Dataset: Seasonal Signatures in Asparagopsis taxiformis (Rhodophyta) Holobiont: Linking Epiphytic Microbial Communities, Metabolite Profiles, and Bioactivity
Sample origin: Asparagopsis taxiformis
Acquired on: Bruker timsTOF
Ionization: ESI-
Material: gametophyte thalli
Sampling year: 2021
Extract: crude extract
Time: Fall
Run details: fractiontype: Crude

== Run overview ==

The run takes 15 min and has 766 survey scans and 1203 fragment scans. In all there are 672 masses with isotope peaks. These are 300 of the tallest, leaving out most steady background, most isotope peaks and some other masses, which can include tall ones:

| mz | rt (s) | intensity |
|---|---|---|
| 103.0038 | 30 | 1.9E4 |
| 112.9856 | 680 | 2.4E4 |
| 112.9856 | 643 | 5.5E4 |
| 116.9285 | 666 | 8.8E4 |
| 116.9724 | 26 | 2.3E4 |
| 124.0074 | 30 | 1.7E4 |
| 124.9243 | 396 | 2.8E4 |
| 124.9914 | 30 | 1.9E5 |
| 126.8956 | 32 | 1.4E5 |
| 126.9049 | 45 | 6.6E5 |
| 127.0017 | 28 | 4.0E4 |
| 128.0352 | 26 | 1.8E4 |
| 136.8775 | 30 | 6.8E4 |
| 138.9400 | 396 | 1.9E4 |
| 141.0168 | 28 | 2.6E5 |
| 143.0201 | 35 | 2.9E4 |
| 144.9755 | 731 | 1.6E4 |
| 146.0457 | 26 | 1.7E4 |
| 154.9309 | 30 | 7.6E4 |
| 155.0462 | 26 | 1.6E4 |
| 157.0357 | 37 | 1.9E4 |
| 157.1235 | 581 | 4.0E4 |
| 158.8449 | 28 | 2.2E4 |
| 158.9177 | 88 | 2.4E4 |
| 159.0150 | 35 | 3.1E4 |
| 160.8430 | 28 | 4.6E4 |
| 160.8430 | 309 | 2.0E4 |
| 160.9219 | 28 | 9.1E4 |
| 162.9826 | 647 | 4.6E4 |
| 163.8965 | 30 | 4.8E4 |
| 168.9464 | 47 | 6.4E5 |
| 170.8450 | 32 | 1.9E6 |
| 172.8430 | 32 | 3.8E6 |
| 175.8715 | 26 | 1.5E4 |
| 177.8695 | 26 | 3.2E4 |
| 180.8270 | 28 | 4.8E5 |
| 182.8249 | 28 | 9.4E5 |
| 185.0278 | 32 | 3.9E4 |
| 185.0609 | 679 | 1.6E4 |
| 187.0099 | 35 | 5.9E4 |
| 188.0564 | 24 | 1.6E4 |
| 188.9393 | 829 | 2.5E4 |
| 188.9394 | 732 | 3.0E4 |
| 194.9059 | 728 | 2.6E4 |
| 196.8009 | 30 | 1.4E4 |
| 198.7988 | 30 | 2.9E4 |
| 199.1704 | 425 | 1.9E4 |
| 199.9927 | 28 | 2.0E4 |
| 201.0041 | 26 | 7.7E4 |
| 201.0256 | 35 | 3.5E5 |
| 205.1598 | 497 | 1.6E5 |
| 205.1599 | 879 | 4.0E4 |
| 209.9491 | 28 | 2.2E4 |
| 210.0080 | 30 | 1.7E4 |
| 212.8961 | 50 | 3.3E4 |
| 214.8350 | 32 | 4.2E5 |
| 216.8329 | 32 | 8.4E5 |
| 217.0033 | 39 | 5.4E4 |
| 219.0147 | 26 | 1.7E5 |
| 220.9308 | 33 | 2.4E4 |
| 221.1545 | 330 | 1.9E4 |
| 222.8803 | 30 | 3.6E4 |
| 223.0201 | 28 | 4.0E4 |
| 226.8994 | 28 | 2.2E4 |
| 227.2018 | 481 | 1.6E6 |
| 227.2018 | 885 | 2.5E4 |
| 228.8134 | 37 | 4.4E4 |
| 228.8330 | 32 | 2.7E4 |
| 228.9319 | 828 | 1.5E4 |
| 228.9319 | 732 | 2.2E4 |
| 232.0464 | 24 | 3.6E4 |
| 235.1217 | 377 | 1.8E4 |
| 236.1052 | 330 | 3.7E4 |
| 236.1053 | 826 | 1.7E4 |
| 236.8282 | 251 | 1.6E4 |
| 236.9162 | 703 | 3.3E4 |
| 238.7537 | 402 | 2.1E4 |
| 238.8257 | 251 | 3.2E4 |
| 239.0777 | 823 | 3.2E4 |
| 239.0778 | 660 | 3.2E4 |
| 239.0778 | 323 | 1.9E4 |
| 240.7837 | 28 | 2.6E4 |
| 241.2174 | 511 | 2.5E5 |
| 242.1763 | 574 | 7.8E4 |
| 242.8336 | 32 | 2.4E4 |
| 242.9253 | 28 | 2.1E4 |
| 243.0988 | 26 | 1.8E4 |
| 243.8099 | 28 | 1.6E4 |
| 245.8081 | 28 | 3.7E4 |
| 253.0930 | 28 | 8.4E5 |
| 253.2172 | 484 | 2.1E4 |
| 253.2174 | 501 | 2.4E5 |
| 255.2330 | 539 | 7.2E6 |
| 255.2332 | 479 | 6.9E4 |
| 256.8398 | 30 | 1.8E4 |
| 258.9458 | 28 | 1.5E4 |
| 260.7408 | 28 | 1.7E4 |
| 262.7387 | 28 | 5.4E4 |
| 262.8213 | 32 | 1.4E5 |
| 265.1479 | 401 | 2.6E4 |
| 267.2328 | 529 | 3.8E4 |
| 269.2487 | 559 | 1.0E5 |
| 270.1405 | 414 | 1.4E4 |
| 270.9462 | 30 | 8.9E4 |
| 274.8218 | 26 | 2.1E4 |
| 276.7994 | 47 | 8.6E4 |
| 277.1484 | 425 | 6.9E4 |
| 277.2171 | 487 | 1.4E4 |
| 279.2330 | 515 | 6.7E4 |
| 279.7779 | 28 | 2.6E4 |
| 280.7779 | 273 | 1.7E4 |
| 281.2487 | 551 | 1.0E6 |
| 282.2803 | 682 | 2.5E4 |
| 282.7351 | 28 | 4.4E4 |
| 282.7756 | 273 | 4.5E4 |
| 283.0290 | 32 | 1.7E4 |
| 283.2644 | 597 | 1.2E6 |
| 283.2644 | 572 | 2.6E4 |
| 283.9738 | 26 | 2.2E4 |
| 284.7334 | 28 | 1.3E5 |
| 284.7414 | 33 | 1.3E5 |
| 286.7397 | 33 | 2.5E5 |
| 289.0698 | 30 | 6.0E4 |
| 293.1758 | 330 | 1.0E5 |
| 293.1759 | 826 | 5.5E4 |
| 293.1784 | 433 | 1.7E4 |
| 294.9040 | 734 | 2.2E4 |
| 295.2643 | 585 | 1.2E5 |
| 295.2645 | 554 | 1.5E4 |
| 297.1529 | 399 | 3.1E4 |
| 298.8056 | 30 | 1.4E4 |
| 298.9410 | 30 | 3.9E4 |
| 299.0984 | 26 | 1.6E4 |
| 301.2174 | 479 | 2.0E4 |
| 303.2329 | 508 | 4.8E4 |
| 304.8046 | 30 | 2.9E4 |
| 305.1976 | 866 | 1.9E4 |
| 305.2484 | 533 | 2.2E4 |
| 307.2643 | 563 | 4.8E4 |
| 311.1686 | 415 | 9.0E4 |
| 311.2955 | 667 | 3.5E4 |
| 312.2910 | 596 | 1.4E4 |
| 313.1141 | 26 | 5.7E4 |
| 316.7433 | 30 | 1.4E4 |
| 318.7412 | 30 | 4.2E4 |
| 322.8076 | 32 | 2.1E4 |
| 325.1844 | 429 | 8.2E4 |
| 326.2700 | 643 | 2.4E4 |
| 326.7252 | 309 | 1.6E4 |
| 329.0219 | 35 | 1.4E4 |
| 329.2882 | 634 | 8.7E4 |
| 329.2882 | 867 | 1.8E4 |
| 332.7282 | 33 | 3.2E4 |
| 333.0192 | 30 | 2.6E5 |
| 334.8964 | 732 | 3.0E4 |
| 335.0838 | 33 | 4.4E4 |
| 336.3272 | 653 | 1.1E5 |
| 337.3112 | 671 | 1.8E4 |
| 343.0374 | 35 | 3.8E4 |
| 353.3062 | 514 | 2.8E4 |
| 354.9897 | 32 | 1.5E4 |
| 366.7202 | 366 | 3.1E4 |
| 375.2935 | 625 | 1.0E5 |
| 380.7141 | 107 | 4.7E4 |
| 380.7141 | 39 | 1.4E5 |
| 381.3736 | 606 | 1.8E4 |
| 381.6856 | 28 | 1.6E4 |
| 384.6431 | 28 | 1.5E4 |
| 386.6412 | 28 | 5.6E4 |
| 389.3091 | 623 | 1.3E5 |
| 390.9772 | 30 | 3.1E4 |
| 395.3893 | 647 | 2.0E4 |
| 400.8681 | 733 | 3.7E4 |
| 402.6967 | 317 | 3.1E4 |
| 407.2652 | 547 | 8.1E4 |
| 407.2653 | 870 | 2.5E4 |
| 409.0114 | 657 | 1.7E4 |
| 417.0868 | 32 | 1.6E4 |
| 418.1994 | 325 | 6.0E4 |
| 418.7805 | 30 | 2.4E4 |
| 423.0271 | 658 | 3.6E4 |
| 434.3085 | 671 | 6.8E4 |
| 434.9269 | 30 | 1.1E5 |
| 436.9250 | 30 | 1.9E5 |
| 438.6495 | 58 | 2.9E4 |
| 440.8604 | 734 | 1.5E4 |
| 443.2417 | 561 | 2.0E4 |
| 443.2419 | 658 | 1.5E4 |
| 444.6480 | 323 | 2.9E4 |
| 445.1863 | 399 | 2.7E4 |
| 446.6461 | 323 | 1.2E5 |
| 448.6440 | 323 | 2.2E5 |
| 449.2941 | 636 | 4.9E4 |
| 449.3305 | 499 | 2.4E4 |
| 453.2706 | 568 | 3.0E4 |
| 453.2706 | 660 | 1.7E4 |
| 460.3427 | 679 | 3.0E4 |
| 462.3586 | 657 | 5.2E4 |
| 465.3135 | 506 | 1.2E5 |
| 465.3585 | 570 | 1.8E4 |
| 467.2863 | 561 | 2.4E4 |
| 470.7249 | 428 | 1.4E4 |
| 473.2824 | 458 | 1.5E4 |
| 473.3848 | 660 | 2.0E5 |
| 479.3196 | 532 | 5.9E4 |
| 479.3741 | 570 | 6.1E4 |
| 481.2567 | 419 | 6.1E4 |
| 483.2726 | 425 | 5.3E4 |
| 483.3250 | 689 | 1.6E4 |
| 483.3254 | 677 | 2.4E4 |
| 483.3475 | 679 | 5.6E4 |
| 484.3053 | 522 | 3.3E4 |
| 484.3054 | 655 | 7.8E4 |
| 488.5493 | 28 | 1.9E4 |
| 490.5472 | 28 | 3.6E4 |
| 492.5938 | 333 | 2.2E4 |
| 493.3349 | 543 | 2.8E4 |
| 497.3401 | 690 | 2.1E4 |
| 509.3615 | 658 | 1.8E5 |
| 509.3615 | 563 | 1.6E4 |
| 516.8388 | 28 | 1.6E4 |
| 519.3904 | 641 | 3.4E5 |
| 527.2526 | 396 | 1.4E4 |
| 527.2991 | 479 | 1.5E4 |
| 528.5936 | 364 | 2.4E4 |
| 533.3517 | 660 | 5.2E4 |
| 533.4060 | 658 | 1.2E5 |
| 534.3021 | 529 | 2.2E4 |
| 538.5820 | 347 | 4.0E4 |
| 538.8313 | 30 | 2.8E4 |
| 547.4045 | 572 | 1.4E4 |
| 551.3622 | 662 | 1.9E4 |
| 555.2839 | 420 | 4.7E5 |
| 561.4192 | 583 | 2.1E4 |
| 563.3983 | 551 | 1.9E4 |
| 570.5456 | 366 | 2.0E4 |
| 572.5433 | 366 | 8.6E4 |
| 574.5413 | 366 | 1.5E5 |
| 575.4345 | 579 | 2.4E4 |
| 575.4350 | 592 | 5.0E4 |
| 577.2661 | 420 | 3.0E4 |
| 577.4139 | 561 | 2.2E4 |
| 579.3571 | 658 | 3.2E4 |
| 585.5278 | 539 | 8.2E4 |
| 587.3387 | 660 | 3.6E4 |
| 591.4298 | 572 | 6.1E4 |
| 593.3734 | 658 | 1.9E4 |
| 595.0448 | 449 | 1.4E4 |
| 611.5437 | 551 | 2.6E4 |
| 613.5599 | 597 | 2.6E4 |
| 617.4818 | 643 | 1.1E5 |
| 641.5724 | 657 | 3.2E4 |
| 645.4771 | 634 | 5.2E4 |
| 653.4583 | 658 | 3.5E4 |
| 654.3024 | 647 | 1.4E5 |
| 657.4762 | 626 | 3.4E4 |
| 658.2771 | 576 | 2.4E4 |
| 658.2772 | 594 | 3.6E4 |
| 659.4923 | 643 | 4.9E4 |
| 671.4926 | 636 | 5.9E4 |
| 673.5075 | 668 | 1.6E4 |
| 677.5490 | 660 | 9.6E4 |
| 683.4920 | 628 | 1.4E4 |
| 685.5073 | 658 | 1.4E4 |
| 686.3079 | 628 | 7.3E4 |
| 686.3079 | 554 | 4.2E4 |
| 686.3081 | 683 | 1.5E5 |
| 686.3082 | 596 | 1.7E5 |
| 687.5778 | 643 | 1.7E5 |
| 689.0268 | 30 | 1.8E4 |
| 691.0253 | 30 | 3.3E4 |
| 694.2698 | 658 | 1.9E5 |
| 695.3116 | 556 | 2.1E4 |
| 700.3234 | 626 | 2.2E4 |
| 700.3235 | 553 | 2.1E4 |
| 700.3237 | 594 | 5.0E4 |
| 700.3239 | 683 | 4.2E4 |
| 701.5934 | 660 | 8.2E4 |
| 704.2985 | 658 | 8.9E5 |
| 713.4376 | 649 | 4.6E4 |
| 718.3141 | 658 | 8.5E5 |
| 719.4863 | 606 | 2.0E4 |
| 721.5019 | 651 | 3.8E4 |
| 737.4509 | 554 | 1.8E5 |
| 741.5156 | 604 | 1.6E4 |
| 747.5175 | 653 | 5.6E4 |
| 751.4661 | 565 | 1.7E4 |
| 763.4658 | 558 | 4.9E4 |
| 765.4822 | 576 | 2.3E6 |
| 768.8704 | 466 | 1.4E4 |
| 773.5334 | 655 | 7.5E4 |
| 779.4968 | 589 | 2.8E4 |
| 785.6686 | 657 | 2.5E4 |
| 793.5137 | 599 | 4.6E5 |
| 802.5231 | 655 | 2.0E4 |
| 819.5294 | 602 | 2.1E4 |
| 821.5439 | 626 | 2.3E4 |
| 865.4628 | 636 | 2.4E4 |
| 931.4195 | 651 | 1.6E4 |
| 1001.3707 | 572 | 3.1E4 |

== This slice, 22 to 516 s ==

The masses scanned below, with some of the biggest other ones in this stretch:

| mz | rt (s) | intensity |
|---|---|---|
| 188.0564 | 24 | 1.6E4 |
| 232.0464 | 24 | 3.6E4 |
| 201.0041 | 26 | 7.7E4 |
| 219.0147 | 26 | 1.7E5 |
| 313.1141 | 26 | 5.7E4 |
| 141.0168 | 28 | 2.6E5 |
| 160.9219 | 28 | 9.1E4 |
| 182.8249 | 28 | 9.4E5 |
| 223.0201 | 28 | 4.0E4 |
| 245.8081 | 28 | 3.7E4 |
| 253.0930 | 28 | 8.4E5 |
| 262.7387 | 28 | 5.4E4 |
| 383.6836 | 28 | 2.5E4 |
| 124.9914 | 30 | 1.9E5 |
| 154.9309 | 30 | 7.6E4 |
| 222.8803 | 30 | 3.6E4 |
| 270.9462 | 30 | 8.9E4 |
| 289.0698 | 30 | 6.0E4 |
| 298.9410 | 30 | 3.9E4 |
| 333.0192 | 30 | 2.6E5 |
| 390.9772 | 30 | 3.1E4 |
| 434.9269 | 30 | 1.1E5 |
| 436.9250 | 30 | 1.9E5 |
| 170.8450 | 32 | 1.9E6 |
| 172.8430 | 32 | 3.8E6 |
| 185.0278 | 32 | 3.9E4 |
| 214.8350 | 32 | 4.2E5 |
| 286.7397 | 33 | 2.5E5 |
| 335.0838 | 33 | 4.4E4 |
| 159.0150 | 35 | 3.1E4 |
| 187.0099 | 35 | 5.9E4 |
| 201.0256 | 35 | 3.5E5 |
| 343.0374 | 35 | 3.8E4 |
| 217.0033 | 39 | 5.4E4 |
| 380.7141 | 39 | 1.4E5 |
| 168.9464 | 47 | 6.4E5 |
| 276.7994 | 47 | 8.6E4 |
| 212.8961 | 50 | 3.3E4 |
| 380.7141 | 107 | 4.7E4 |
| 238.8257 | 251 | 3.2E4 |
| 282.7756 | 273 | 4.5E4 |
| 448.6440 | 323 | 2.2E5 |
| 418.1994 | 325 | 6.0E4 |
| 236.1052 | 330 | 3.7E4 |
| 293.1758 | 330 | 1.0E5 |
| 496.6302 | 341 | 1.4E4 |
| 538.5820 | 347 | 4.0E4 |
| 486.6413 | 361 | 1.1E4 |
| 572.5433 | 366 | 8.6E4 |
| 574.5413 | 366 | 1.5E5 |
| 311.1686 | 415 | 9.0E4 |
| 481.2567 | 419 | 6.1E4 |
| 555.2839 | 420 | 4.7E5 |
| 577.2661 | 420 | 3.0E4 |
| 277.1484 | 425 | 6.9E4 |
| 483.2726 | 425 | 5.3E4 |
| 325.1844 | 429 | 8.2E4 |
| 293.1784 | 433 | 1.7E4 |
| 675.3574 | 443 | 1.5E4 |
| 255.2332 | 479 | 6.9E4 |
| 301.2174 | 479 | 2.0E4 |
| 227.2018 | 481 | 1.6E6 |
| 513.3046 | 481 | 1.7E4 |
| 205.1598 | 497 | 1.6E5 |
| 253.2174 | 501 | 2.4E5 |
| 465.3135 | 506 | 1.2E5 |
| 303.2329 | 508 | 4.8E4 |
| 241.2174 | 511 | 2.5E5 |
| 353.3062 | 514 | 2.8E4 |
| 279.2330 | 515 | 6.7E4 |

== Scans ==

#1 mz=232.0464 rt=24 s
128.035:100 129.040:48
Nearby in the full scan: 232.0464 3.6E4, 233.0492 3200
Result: Tentative composition C8H10NO7-. A better scan would help confirm this.
Peak formulas, by exact mass:
  128.035 C5H6NO3- loss of C3H4O4
Possible structures for C8H11NO7 [M-H]- (probability):
  2-methoxycarbonyloxazinane-3,6-dicarboxylic acid, COC(=O)N1OC(C(=O)O)CCC1C(=O)O (0.09)
  2-[(2-carboxyacetyl)amino]pentanedioic acid, O=C(O)CCC(NC(=O)CC(=O)O)C(=O)O (0.03)
  something else (0.88)

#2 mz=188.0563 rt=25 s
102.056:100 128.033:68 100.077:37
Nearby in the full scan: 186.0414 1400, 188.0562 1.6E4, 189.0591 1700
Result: Ion formula C7H10NO5-; adduct and structure open. Likely class: Carboxylic acids and derivatives.
Peak formulas, by exact mass:
  102.056 C4H8NO2- loss of C3H2O3
  100.077 C5H10NO- loss of C2O4

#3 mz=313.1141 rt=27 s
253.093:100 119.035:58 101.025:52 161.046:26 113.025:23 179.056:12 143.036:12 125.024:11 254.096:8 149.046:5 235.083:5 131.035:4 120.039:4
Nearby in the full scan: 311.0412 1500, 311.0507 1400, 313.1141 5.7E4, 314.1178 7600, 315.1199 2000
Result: Ion C11H21O10-, likely [M+CH3COO]- of C9H18O8; structure open.
Peak formulas, by exact mass:
  253.093 C9H17O8- loss of C2H4O2
  235.083 C9H15O7- loss of C2H6O3
  179.056 C6H11O6- loss of C5H10O4
  161.046 C6H9O5- loss of C5H12O5
  149.046 C5H9O5- loss of C6H12O5
  143.036 C6H7O4-
  131.035 C5H7O4- loss of C6H14O6
  125.024 C6H5O3-
  119.035 C4H7O4- loss of C7H14O6
  113.025 C5H5O3-
  101.025 C4H5O3-
Possible structures for C9H18O8 [M+CH3COO]- (probability):
  3-(2,3-dihydroxypropoxy)-6-(hydroxymethyl)oxane-2,4,5-triol, OCC(O)COC1C(O)OC(CO)C(O)C1O (0.19)
  OCC(O)COC1OC(CO)C(O)C(O)C1O (0.12)
  2-(alpha-galactosyl)glycerol, OCC(CO)OC1OC(CO)C(O)C(O)C1O (0.09)
  6-(2,3-dihydroxypropoxymethyl)oxane-2,3,4,5-tetrol, OCC(O)COCC1OC(O)C(O)C(O)C1O (0.03)
  something else (0.57)

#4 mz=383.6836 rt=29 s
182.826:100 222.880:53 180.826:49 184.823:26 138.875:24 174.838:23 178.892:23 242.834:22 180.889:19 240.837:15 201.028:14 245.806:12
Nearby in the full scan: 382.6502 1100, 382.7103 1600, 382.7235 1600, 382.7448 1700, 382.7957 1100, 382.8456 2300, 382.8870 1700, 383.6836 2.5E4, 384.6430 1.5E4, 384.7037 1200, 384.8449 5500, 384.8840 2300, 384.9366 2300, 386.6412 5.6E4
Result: Reads as inorganic or metal-containing ion.

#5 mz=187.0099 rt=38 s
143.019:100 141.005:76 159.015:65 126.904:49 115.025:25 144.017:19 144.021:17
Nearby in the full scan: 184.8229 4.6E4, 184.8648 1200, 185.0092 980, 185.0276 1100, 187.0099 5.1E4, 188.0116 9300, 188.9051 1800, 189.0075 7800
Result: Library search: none. No confident formula. Mass differences fit CO to 159.015, CO2 to 143.019, CH2O2 to 141.005.

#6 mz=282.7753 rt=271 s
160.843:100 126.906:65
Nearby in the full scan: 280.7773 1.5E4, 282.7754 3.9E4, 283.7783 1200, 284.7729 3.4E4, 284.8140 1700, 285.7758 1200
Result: Reads as inorganic or metal-containing ion. A better scan would help confirm this.

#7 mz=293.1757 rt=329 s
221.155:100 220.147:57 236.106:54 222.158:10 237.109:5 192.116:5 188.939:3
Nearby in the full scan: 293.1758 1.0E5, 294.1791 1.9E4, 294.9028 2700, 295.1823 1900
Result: Ion formula C17H25O4-; adduct and structure open. Likely class: Prenol lipids.
Peak formulas, by exact mass:
  236.106 C13H16O4-•
  221.155 C14H21O2- loss of C3H4O2
  220.147 C14H20O2-•

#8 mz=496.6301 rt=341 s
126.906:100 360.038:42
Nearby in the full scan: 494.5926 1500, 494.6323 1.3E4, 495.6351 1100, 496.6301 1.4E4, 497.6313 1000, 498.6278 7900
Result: Reads as inorganic or metal-containing ion. A better scan would help confirm this.

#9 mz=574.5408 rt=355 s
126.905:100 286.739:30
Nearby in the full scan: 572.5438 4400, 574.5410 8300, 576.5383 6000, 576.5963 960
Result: Tentative composition C34H72NO5-. A better scan would help confirm this. Much of the strong signal is not assigned to this ion.

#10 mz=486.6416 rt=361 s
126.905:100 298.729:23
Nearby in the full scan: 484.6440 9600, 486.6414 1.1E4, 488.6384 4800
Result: Reads as inorganic or metal-containing ion. A better scan would help confirm this.

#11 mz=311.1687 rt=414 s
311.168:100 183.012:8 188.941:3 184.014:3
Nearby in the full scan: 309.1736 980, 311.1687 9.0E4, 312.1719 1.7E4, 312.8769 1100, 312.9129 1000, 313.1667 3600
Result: Ion C17H27O3S-, likely [M-H]- of C17H28O3S; structure open.
Peak formulas, by exact mass:
  311.168 precursor
  183.012 C8H7O3S- loss of C9H20
Possible structures for C17H28O3S [M-H]- (probability):
  4-undecylbenzenesulfonic acid, CCCCCCCCCCCc1ccc(S(=O)(=O)O)cc1 (0.15)
  4-undecan-3-ylbenzenesulfonic acid, CCCCCCCCC(CC)c1ccc(S(=O)(=O)O)cc1 (0.08)
  C11-LAS, CCCCCCC(CCCC)c1ccc(S(=O)(=O)O)cc1 (0.05)
  something else (0.72)

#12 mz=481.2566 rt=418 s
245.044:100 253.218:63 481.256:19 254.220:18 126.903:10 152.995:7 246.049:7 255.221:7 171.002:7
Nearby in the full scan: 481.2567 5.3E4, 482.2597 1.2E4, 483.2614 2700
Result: Level 3: LPG 16:1 | C22H43O9P | [M-H]-.
Peak formulas, by exact mass:
  481.256 precursor
  253.218 C16H29O2-
  245.044 C6H14O8P-
  152.995 C3H6O5P-

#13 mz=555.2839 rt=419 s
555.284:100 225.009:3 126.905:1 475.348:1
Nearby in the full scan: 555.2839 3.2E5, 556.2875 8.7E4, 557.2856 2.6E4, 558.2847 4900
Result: Ion formula C25H47O11S-; adduct and structure open. A better scan would help confirm this.

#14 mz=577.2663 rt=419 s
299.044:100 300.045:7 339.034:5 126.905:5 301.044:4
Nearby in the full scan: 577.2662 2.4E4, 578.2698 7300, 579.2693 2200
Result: Tentatively the lipid SQMG 16:0 (C25H48O11S, [M+Na-2H]-). Another ion of the same compound would help confirm this.
Peak formulas, by exact mass:
  299.044 C9H15O9S-

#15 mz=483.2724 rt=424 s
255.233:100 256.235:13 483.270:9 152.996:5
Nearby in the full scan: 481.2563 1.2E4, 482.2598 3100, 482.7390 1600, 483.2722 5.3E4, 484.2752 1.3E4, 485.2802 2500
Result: Tentatively the lipid LPG 16:0 (C22H45O9P, [M-H]-).
Peak formulas, by exact mass:
  483.270 precursor
  255.233 C16H31O2-
  152.996 C3H6O5P-

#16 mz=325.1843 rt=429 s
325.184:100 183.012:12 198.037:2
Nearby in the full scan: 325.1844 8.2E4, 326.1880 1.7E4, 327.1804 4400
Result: Ion C18H29O3S-, likely [M-H]- of C18H30O3S; structure open. Likely class: Benzene and substituted derivatives.
Peak formulas, by exact mass:
  325.184 precursor
  183.012 C8H7O3S- loss of C10H22
Possible structures for C18H30O3S [M-H]- (probability):
  4-dodecan-2-ylbenzenesulfonic acid, CCCCCCCCCCC(C)c1ccc(S(=O)(=O)O)cc1 (0.18)
  4-dodecan-3-ylbenzenesulfonic acid, CCCCCCCCCC(CC)c1ccc(S(=O)(=O)O)cc1 (0.12)
  4-dodecan-4-ylbenzenesulfonic acid, CCCCCCCCC(CCC)c1ccc(S(=O)(=O)O)cc1 (0.05)
  4-dodecan-5-ylbenzenesulfonic acid, CCCCCCCC(CCCC)c1ccc(S(=O)(=O)O)cc1 (0.03)
  something else (0.62)

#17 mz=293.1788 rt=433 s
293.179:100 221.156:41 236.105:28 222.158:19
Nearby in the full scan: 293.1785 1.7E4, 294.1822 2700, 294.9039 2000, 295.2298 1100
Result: Tentative composition C14H29O4S-. A better scan would help confirm this.

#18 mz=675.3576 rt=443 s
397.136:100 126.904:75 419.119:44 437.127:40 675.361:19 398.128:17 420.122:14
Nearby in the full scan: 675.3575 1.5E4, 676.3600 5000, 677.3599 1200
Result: Tentative composition C31H56NaO14-.
Peak formulas, by exact mass:
  675.361 precursor
  437.127 C15H26NaO13-
  419.119 C15H24NaO12-
  397.136 C15H25O12-

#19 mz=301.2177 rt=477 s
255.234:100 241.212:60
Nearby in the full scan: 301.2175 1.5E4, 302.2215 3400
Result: Ion formula C20H29O2-; adduct and structure open. A better scan would help confirm this. Much of the strong signal is not assigned to this ion.

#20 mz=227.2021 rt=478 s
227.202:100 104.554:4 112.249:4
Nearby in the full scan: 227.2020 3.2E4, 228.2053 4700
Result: Ion formula C14H27O2-; adduct and structure open. A better scan would help confirm this.

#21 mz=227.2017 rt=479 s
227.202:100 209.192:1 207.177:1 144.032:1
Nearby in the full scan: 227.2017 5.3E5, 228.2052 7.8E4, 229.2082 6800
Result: Tentative composition C14H27O2-. A better scan would help confirm this.
Peak formulas, by exact mass:
  227.202 precursor
  209.192 C14H25O- loss of H2O

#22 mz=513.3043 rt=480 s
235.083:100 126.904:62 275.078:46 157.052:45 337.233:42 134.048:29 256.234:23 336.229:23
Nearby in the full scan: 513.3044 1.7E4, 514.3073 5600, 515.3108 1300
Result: Tentative composition C25H46NaO9-. Another ion of the same compound would help confirm this.

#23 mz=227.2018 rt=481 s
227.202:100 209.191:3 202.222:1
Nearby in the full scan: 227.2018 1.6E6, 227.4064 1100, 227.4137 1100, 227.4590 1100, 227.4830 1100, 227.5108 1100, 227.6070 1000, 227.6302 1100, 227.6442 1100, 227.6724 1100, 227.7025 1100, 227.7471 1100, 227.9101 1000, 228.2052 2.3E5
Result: Ion formula C14H27O2-; adduct and structure open. A better scan would help confirm this.
Peak formulas, by exact mass:
  227.202 precursor
  209.191 C14H25O- loss of H2O
Possible structures for C14H28O2 [M-H]- (probability):
  Myristic acid, CCCCCCCCCCCCCC(=O)O (0.24)
  Ethyl dodecanoate, CCCCCCCCCCCC(=O)OCC (0.03)
  Heptyl heptanoate, CCCCCCCOC(=O)CCCCCC (0.03)
  something else (0.70)

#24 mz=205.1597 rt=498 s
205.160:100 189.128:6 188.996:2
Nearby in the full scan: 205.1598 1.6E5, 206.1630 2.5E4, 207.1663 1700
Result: Ion C14H21O-, likely [M-H]- of C14H22O; structure open. A better scan would help confirm this.
Peak formulas, by exact mass:
  205.160 precursor
  189.128 C13H17O- loss of CH4
Possible structures for C14H22O [M-H]- (probability):
  2,6-Di-tert-butylphenol, CC(C)(C)c1cccc(C(C)(C)C)c1O (0.26)
  2,4-di-tert-Butylphenol, CC(C)(C)c1ccc(O)c(C(C)(C)C)c1 (0.08)
  2,5-Di-tert-butylphenol, CC(C)(C)c1ccc(C(C)(C)C)c(O)c1 (0.05)
  something else (0.61)

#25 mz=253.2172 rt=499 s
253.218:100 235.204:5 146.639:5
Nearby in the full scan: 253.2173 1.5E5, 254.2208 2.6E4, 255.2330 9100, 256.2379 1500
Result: Ion formula C16H29O2-; adduct and structure open. A better scan would help confirm this.

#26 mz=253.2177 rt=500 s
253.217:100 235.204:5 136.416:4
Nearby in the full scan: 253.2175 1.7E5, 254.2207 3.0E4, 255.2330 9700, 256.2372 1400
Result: Ion formula C16H29O2-; adduct and structure open. A better scan would help confirm this.

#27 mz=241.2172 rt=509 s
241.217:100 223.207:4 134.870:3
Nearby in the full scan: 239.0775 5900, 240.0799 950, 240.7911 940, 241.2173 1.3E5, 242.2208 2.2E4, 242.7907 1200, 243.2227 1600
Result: Ion C15H29O2-, likely [M-H]- of C15H30O2; structure open. A better scan would help confirm this.
Peak formulas, by exact mass:
  241.217 precursor
  223.207 C15H27O- loss of H2O
Possible structures for C15H30O2 [M-H]- (probability):
  Pentadecanoic acid, CCCCCCCCCCCCCCC(=O)O (0.11)
  7,11-dimethyltridecanoic acid, CCC(C)CCCC(C)CCCCCC(=O)O (0.07)
  8,12-dimethyltridecanoic acid, CC(C)CCCC(C)CCCCCCC(=O)O (0.06)
  something else (0.76)

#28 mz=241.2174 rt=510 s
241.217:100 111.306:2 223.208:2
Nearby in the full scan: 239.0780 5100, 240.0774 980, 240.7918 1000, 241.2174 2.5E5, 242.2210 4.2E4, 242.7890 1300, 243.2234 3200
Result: Ion formula C15H29O2-; adduct and structure open. A better scan would help confirm this.

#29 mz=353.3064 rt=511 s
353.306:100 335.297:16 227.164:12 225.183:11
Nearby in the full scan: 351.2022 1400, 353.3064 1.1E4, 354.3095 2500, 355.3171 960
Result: Tentatively the lipid FA 22:1;O (C22H42O3, [M-H]-).
Peak formulas, by exact mass:
  353.306 precursor
  335.297 C22H39O2- loss of H2O
  227.164 C13H23O3- loss of C9H18

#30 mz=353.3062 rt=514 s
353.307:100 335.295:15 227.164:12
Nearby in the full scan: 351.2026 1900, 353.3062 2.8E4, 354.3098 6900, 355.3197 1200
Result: Ion C22H41O3-, likely [M-H]- of C22H42O3; structure open.
Peak formulas, by exact mass:
  353.307 precursor
  335.295 C22H39O2- loss of H2O

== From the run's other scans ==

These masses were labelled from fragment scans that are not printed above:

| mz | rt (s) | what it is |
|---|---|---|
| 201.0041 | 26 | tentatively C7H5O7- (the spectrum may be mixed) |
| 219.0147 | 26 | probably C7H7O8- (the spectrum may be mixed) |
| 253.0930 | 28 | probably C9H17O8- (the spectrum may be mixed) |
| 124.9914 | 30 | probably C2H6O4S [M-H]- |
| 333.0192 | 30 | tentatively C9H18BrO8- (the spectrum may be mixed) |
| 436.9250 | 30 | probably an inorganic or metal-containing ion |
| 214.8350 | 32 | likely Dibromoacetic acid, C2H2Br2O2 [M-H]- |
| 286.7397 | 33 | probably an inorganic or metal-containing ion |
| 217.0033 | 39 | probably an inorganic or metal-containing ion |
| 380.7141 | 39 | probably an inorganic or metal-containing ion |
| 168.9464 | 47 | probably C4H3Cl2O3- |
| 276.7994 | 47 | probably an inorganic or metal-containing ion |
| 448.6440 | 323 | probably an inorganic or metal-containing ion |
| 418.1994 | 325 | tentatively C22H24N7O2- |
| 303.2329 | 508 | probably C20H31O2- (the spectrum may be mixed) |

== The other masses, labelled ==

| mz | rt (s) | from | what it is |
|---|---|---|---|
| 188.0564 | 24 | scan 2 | C7H10NO5- |
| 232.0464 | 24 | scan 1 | tentatively C8H10NO7- |
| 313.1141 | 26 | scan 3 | probably C9H18O8 [M+CH3COO]- |
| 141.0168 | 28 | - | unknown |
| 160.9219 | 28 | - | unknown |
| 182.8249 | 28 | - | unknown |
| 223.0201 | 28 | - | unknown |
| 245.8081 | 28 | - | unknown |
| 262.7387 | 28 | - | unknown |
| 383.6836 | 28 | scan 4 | probably an inorganic or metal-containing ion |
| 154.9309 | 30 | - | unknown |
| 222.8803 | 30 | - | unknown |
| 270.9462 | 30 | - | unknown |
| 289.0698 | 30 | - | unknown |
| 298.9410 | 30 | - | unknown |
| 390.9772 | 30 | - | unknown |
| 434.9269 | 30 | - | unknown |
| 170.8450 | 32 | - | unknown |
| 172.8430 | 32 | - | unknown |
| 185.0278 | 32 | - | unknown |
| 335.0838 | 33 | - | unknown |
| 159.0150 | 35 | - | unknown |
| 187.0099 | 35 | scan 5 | unknown |
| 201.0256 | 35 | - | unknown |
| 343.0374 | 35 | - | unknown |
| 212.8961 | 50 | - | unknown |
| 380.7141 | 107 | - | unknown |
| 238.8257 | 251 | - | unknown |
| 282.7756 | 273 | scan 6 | probably an inorganic or metal-containing ion |
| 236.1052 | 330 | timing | probably an in-source fragment of the molecule that gives 293.1758 (C17H25O4-) |
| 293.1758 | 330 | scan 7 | C17H25O4- |
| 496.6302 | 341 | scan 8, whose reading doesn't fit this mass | unknown |
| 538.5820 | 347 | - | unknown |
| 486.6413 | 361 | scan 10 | probably an inorganic or metal-containing ion |
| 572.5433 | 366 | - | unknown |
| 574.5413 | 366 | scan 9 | tentatively C34H72NO5- (the spectrum may be mixed) |
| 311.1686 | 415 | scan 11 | probably C17H28O3S [M-H]- |
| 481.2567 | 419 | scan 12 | LPG 16:1, C22H43O9P [M-H]- |
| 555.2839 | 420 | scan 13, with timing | probably [M-H]- of the molecule that gives 577.2661 (tentatively SQMG 16:0) |
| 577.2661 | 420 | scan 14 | tentatively SQMG 16:0, C25H48O11S [M+Na-2H]- |
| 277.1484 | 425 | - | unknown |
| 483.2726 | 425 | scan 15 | tentatively LPG 16:0, C22H45O9P [M-H]- |
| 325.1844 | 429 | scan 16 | probably C18H30O3S [M-H]- |
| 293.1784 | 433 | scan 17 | tentatively C14H29O4S- |
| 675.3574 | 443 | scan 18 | tentatively C31H56NaO14- |
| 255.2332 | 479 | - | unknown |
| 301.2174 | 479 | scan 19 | probably C20H29O2- (the spectrum may be mixed) |
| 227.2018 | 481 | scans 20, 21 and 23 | probably C14H27O2- |
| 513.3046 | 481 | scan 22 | tentatively C25H46NaO9- |
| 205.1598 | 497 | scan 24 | probably C14H22O [M-H]- |
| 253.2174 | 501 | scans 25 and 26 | probably C16H29O2- |
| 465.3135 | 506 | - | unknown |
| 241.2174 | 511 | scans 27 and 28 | probably C15H30O2 [M-H]- |
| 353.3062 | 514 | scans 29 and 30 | tentatively FA 22:1;O, C22H42O3 [M-H]- |
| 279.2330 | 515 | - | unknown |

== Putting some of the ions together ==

- At 420 s, 2 masses probably come from one molecule, tentatively SQMG 16:0 (C25H48O11S): 577.2661 [M+Na-2H]- and 555.2839 [M-H]-.